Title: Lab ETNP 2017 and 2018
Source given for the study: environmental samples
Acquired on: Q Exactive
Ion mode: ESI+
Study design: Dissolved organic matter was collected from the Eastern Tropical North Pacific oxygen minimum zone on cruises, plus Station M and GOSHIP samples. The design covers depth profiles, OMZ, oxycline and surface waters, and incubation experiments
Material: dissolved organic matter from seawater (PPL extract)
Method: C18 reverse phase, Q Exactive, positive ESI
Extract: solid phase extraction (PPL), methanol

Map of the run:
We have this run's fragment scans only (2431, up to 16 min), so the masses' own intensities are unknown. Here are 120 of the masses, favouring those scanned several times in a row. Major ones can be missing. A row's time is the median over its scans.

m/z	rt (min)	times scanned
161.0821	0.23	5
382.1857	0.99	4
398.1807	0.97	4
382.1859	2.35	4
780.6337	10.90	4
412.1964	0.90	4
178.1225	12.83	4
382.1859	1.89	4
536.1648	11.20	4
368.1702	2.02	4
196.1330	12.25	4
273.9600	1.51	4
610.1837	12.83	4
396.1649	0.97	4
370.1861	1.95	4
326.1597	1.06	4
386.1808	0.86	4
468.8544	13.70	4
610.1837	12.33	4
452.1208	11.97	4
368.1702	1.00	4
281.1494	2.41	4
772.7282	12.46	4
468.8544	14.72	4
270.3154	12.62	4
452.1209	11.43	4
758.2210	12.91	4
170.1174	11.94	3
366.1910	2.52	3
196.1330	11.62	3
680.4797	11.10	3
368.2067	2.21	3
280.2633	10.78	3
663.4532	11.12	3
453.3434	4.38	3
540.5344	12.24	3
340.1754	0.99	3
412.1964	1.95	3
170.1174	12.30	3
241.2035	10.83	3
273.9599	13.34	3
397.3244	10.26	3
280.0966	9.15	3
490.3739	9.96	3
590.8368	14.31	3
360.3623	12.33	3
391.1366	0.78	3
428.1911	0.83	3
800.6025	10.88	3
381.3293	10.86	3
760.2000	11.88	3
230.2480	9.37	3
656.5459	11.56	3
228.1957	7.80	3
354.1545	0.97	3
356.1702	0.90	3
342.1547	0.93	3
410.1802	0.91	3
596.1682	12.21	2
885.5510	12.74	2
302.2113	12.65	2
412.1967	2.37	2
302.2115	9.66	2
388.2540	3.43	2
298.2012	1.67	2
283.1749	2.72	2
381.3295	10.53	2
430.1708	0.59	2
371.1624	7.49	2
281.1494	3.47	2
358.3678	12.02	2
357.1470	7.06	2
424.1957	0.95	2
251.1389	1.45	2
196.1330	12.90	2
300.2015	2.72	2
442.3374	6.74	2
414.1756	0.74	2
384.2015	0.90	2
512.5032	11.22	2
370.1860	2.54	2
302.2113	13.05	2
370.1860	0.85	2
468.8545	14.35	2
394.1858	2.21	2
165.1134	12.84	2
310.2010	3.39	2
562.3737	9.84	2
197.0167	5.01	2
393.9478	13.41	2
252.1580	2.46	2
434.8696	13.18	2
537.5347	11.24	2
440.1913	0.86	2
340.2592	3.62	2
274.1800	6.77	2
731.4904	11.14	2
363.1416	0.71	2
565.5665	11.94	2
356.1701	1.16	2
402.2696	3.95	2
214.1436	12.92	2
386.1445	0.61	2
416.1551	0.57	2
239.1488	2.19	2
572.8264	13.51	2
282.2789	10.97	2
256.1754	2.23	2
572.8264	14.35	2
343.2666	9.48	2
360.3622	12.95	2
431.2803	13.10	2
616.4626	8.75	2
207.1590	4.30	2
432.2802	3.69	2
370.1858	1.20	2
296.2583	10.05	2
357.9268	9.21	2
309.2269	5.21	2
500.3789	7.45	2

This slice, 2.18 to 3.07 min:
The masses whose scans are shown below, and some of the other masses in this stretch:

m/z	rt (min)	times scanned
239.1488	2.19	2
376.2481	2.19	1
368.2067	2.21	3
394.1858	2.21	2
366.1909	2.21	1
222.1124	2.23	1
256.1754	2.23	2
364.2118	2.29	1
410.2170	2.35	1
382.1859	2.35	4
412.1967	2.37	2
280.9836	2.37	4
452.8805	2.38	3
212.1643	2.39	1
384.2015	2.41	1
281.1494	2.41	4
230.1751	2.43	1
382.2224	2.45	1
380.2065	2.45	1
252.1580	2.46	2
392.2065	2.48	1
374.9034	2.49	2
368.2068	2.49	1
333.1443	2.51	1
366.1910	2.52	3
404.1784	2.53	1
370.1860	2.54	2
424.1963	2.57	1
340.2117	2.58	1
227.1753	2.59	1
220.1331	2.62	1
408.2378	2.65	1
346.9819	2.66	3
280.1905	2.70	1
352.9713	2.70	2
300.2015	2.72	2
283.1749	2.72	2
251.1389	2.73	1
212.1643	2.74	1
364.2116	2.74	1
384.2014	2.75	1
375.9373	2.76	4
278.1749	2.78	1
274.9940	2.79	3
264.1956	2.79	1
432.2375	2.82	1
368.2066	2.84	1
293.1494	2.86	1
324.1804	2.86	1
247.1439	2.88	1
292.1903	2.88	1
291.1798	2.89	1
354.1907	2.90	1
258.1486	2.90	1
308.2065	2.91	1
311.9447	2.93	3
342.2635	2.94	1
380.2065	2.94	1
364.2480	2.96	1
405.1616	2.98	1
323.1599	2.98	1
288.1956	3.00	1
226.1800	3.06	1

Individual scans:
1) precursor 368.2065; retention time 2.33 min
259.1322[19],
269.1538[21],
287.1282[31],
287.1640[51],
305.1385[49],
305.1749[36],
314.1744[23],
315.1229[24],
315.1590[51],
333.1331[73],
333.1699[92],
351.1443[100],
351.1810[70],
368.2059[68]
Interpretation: Ion formula C19H30NO6+; adduct and structure open.
Annotated peaks:
259.1322 C16H19O3+
269.1538 C18H21O2+
287.1282 C17H19O4+
287.1640 C18H23O3+
305.1385 C17H21O5+
305.1749 C18H25O4+
314.1744 C19H24NO3+
315.1590 C19H23O4+
333.1699 C19H25O5+
351.1810 C19H27O6+
368.2059 precursor

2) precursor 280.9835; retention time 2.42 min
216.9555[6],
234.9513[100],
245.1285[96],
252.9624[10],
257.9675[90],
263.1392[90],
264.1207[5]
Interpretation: Reads as inorganic or metal-containing ion. A better scan would help confirm this.

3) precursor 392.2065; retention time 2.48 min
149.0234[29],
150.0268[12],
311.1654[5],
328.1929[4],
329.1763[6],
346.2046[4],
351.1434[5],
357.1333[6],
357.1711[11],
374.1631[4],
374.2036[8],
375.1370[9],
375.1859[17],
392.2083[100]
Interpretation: Best ion formula, uncertain: C21H30NO6+.

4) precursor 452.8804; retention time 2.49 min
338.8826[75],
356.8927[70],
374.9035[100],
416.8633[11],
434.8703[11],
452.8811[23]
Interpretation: Reads as inorganic or metal-containing ion.

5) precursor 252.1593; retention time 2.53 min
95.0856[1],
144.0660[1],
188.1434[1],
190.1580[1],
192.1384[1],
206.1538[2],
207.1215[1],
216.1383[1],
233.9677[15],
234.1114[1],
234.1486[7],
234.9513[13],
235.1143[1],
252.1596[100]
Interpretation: Best ion formula, uncertain: C14H22NO3+.

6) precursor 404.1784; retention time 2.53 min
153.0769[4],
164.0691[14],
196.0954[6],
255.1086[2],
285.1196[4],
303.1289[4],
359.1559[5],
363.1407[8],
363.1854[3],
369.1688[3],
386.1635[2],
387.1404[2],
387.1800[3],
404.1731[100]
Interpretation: Losses from the precursor: CH3NO to 359.1559. By mass alone: 153.0769 C6H9N4O+. Formula: undetermined. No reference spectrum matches.

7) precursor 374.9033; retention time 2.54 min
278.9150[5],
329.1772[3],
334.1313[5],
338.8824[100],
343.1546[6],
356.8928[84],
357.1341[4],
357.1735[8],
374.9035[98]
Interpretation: Reads as inorganic or metal-containing ion.

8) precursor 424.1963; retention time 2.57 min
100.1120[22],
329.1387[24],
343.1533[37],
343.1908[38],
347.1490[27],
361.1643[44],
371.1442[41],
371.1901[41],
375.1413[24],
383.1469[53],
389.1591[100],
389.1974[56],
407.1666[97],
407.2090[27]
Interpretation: Losses from the precursor: H2O + NH3 to 389.1591. By mass alone: 100.1120 C6H14N+. Formula: undetermined. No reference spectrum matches.

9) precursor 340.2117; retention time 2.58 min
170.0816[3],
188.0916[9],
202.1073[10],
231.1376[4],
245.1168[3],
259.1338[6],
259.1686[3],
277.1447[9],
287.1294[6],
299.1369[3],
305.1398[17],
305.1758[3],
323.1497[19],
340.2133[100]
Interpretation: Best ion formula, uncertain: C18H30NO5+.

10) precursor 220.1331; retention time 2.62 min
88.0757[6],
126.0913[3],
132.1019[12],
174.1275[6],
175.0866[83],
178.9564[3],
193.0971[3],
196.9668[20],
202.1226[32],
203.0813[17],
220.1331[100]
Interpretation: Likely formula C13H17NO2 ([M+H]+, ion C13H18NO2+).

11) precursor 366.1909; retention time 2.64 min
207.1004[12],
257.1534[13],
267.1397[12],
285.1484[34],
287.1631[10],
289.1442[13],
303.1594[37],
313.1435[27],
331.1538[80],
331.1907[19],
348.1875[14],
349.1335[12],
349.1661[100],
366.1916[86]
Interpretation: Likely formula C19H24O6 ([M+NH4]+, ion C19H28NO6+).
Annotated peaks:
257.1534 C17H21O2+
285.1484 C18H21O3+
289.1442 C17H21O4+
303.1594 C18H23O4+
313.1435 C19H21O4+
331.1538 C19H23O5+
366.1916 precursor

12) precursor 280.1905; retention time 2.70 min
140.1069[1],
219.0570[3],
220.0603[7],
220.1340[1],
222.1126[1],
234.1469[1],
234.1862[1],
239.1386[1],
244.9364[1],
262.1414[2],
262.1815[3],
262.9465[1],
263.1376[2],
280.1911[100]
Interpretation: Best ion formula, uncertain: C16H26NO3+. A better scan would help confirm this.

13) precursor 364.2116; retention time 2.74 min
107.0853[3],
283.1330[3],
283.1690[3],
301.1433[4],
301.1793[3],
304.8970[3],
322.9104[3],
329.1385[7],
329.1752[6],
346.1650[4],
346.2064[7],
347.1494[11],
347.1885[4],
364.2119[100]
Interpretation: Best ion formula, uncertain: C20H30NO5+.
Annotated peaks:
107.0853 C8H11+
283.1330 C18H19O3+
283.1690 C19H23O2+
301.1433 C18H21O4+
301.1793 C19H25O3+
329.1752 C20H25O4+
364.2119 precursor

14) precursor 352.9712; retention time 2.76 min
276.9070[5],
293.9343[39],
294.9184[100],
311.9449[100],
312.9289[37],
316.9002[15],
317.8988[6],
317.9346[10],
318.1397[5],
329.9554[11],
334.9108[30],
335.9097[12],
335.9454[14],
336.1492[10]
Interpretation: Reads as inorganic or metal-containing ion.

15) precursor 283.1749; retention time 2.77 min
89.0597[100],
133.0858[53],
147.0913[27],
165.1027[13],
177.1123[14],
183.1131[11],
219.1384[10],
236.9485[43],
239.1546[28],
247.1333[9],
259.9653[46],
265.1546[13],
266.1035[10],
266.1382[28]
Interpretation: By mass alone: 147.0913 C9H11N2+, 133.0858 C6H13O3+, 89.0597 C4H9O2+. Formula: undetermined. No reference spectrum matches.

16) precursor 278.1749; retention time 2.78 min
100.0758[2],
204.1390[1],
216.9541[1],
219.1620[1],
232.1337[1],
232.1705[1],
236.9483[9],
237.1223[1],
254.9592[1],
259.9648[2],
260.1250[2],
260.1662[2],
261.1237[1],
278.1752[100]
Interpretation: Best ion formula, uncertain: C16H24NO3+.

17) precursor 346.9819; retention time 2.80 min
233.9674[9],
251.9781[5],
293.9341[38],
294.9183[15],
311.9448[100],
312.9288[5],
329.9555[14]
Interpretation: Reads as inorganic or metal-containing ion.

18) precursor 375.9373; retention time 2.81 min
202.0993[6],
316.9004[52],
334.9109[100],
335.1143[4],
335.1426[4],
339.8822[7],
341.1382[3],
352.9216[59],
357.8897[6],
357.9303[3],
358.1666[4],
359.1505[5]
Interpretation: Reads as inorganic or metal-containing ion.

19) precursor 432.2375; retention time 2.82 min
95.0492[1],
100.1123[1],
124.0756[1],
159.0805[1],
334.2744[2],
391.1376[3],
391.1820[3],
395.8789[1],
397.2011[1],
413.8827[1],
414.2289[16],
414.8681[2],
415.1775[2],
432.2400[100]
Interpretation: By mass alone: 124.0756 C7H10NO+, 100.1123 C6H14N+, 95.0492 C6H7O+. Formula: undetermined. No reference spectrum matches.

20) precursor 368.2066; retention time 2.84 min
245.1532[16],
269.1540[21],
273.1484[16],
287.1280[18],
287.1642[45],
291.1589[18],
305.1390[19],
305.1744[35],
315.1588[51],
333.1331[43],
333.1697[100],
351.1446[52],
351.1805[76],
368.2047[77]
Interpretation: Likely formula C19H26O6 ([M+NH4]+, ion C19H30NO6+).
Annotated peaks:
245.1532 C16H21O2+
269.1540 C18H21O2+
273.1484 C17H21O3+
287.1280 C17H19O4+
287.1642 C18H23O3+
291.1589 C17H23O4+
305.1390 C17H21O5+
305.1744 C18H25O4+
315.1588 C19H23O4+
333.1697 C19H25O5+
351.1805 C19H27O6+
368.2047 precursor

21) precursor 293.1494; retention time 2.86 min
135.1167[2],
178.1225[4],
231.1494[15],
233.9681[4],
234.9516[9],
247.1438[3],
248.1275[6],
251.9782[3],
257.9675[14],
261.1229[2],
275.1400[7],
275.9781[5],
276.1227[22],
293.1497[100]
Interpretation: Likely formula C15H20N2O4 ([M+H]+, ion C15H21N2O4+).
Annotated peaks:
135.1167 C10H15+
178.1225 C11H16NO+
231.1494 C14H19N2O+
247.1438 C14H19N2O2+
248.1275 C14H18NO3+
261.1229 C14H17N2O3+
275.1400 C15H19N2O3+
276.1227 C15H18NO4+
293.1497 precursor
Possible structures for C15H20N2O4 [M+H]+ (probability):
Bripiodionen, CC(C)C1OC(=C2C(=O)C(CC(N)=O)N=C2O)C=CC1C: 10%
Epiderstatin, CC1CC(C)C(O)=NC1=CC(=O)CC1CC(=O)N=C(O)C1: 8%
not listed: 82%

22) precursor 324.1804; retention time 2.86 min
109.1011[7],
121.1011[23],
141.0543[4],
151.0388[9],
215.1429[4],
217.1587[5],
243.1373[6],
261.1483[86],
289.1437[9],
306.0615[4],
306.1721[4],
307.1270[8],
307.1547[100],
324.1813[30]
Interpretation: Ion formula C17H26NO5+; adduct and structure open.
Annotated peaks:
109.1011 C8H13+
121.1011 C9H13+
141.0543 C7H9O3+
151.0388 C8H7O3+
215.1429 C15H19O+
217.1587 C15H21O+
243.1373 C16H19O2+
261.1483 C16H21O3+
289.1437 C17H21O4+
307.1547 C17H23O5+
324.1813 precursor

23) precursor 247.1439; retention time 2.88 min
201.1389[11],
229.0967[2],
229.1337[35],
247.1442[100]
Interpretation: Ion formula C14H19N2O2+; adduct and structure open.
Annotated peaks:
201.1389 C13H17N2+
229.1337 C14H17N2O+
247.1442 precursor

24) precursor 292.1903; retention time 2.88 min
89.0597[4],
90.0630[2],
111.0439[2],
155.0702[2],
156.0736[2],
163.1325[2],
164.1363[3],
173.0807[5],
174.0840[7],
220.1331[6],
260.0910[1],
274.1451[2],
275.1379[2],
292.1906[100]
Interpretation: Best ion formula, uncertain: C17H26NO3+.

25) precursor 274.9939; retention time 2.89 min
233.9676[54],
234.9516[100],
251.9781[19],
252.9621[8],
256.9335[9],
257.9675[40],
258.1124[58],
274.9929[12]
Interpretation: Reads as inorganic or metal-containing ion.

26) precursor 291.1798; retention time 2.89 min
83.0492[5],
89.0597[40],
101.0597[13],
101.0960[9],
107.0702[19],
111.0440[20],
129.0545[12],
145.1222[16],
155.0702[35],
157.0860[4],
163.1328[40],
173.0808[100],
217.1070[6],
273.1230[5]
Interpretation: Likely formula C14H26O6 ([M+H]+, ion C14H27O6+).
Annotated peaks:
83.0492 C5H7O+
89.0597 C4H9O2+
101.0597 C5H9O2+
101.0960 C6H13O+
107.0702 C4H11O3+
111.0440 C6H7O2+
129.0545 C6H9O3+
145.1222 C8H17O2+
155.0702 C8H11O3+
157.0860 C8H13O3+
163.1328 C8H19O3+
173.0808 C8H13O4+
217.1070 C10H17O5+
Possible structures for C14H26O6 [M+H]+ (probability):
6-[2-(2-butoxyethoxy)ethoxy]-6-oxohexanoic acid, CCCCOCCOCCOC(=O)CCCCC(=O)O: 46%
not listed: 54%

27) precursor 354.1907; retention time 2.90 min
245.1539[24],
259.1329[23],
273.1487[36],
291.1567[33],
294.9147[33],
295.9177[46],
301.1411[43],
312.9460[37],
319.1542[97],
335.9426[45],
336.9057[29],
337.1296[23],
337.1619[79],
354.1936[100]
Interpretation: Losses from the precursor: H2O + NH3 to 319.1542. Formula: undetermined. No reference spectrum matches.

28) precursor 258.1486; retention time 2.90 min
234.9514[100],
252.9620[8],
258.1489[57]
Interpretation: Best ion formula, uncertain: C16H20NO2+. Some main peaks are unassigned, so the spectrum may be mixed.

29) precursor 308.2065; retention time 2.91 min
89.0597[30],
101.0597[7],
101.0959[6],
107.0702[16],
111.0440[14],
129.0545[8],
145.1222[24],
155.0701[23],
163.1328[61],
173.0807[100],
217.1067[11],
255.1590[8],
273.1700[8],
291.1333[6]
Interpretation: Appears at about the same time as scan 26, and the two masses fit one molecule, C14H26O6, as [M+H]+ there and [M+NH4]+ here. The ion is then C14H30NO6+.
Annotated peaks:
89.0597 C4H9O2+
101.0597 C5H9O2+
101.0959 C6H13O+
107.0702 C4H11O3+
111.0440 C6H7O2+
129.0545 C6H9O3+
145.1222 C8H17O2+
155.0701 C8H11O3+
163.1328 C8H19O3+
255.1590 C14H23O4+
273.1700 C14H25O5+

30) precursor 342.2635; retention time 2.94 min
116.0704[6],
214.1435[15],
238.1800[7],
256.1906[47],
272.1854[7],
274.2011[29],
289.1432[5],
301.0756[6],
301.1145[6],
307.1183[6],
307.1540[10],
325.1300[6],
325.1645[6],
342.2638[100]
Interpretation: Best ion formula, uncertain: C19H36NO4+.
Annotated peaks:
116.0704 C5H10NO2+
214.1435 C11H20NO3+
238.1800 C14H24NO2+
256.1906 C14H26NO3+
272.1854 C14H26NO4+
274.2011 C14H28NO4+
342.2638 precursor

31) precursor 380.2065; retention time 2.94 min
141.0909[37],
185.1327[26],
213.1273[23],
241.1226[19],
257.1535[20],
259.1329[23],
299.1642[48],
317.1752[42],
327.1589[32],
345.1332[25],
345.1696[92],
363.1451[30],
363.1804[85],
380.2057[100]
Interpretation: Ion formula C20H30NO6+; adduct and structure open.
Annotated peaks:
141.0909 C8H13O2+
185.1327 C14H17+
213.1273 C15H17O+
257.1535 C17H21O2+
259.1329 C16H19O3+
299.1642 C19H23O3+
317.1752 C19H25O4+
327.1589 C20H23O4+
345.1696 C20H25O5+
363.1804 C20H27O6+
380.2057 precursor

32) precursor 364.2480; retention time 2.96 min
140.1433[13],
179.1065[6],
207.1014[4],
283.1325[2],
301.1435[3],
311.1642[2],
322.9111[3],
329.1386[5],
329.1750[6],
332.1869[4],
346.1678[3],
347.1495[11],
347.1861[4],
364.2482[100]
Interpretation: Best ion formula, uncertain: C21H34NO4+.

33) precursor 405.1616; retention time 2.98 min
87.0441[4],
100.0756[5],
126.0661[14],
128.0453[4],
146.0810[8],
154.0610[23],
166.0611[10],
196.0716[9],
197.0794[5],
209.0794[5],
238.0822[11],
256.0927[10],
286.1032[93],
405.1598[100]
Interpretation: Tentative formulas, best first: C15H25N4O9+ 0.53. If right, neutral C15H24N4O9, [M+H]+. If C15H25N4O9+: peaks explained: 286.1032 C11H16N3O6+, 256.0927 C10H14N3O5+, 238.0822 C10H12N3O4+, 196.0716 C8H10N3O3+, 166.0611 C7H8N3O2+, 154.0610 C6H8N3O2+, 146.0810 C6H12NO3+, 126.0661 C5H8N3O+, 100.0756 C5H10NO+, 87.0441 C4H7O2+. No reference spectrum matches.

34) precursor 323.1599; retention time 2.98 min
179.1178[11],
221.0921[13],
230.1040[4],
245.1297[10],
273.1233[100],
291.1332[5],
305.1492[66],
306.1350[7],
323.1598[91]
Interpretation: Likely formula C16H22N2O5 ([M+H]+, ion C16H23N2O5+).
Annotated peaks:
179.1178 C10H15N2O+
221.0921 C11H13N2O3+
273.1233 C15H17N2O3+
291.1332 C15H19N2O4+
305.1492 C16H21N2O4+
323.1598 precursor

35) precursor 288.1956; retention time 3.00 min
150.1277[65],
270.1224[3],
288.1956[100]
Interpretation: Ion formula C18H26NO2+; adduct and structure open.
Annotated peaks:
150.1277 C10H16N+
288.1956 precursor

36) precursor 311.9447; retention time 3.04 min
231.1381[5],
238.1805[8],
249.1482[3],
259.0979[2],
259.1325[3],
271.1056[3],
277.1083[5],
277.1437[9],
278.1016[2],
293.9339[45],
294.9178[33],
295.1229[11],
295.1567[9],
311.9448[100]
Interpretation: Losses from the precursor: NH3 to 294.9178, H2O to 293.9339. Formula: undetermined. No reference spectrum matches.

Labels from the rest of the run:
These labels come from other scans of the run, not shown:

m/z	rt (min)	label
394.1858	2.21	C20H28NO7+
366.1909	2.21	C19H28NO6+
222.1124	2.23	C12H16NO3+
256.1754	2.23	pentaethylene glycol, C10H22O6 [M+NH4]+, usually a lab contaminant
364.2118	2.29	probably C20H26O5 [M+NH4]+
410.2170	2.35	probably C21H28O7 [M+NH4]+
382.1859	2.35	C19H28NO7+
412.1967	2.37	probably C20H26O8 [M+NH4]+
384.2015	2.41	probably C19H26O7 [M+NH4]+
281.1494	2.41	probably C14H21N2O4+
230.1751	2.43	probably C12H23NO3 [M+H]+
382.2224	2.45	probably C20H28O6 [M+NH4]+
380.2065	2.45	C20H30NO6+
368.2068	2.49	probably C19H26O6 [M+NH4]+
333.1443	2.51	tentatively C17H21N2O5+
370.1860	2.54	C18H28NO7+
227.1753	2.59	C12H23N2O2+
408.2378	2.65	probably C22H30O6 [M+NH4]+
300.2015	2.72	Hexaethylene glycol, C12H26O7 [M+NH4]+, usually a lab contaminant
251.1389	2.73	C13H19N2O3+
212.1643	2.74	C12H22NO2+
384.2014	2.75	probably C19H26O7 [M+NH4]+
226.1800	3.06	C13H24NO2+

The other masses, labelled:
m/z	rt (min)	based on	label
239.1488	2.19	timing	probably [M+H]+ of the molecule that gives 256.1754 (pentaethylene glycol), usually a lab contaminant
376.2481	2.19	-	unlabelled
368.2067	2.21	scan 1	C19H30NO6+
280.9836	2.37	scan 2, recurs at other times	probably an inorganic or metal-containing ion (perhaps background, or a peak's tail)
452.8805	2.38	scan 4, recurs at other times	probably an inorganic or metal-containing ion (perhaps background, or a peak's tail)
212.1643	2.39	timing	probably [M+H-H2O]+ of the molecule that gives 230.1751 (C12H23NO3)
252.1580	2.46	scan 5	tentatively C14H22NO3+
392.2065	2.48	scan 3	tentatively C21H30NO6+
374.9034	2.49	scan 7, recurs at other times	probably an inorganic or metal-containing ion (perhaps background, or a peak's tail)
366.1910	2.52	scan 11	probably C19H24O6 [M+NH4]+
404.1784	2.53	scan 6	unlabelled
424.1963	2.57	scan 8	unlabelled
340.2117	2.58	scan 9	tentatively C18H30NO5+
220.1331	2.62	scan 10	probably C13H17NO2 [M+H]+
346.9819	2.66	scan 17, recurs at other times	probably an inorganic or metal-containing ion (perhaps background, or a peak's tail)
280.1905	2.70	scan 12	tentatively C16H26NO3+
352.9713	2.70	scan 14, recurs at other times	probably an inorganic or metal-containing ion (perhaps background, or a peak's tail)
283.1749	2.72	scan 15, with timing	probably [M+H]+ of the molecule that gives 300.2015 (Hexaethylene glycol), usually a lab contaminant
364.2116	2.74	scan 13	tentatively C20H30NO5+
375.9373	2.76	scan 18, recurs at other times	probably an inorganic or metal-containing ion (perhaps background, or a peak's tail)
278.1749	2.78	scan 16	tentatively C16H24NO3+
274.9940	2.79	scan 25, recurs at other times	probably an inorganic or metal-containing ion (perhaps background, or a peak's tail)
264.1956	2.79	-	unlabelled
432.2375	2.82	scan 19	unlabelled
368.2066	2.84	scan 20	probably C19H26O6 [M+NH4]+
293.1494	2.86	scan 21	probably C15H20N2O4 [M+H]+
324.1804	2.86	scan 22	C17H26NO5+
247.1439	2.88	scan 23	C14H19N2O2+
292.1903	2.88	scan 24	tentatively C17H26NO3+
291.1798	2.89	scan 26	probably C14H26O6 [M+H]+
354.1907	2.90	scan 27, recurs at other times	unlabelled (perhaps background, or a peak's tail)
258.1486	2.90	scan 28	tentatively C16H20NO2+ (the spectrum may be mixed)
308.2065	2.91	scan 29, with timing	probably [M+NH4]+ of the molecule that gives 291.1798 (C14H26O6)
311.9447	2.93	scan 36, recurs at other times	unlabelled (perhaps background, or a peak's tail)
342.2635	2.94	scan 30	tentatively C19H36NO4+
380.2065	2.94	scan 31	C20H30NO6+
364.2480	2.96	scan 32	tentatively C21H34NO4+
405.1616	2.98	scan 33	unlabelled
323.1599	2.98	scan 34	probably C16H22N2O5 [M+H]+
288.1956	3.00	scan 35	C18H26NO2+

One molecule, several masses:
- At 2.23 min, 2 masses probably come from one molecule, pentaethylene glycol (C10H22O6), usually a lab contaminant: 256.1754 [M+NH4]+ and 239.1488 [M+H]+.
- At 2.43 min, 2 masses probably come from one molecule, C12H23NO3: 230.1751 [M+H]+ and 212.1643 [M+H-H2O]+.
- At 2.72 min, 2 masses probably come from one molecule, Hexaethylene glycol (C12H26O7), usually a lab contaminant: 300.2015 [M+NH4]+ and 283.1749 [M+H]+.
- At 2.89 min, 2 masses probably come from one molecule, C14H26O6: 291.1798 [M+H]+ and 308.2065 [M+NH4]+.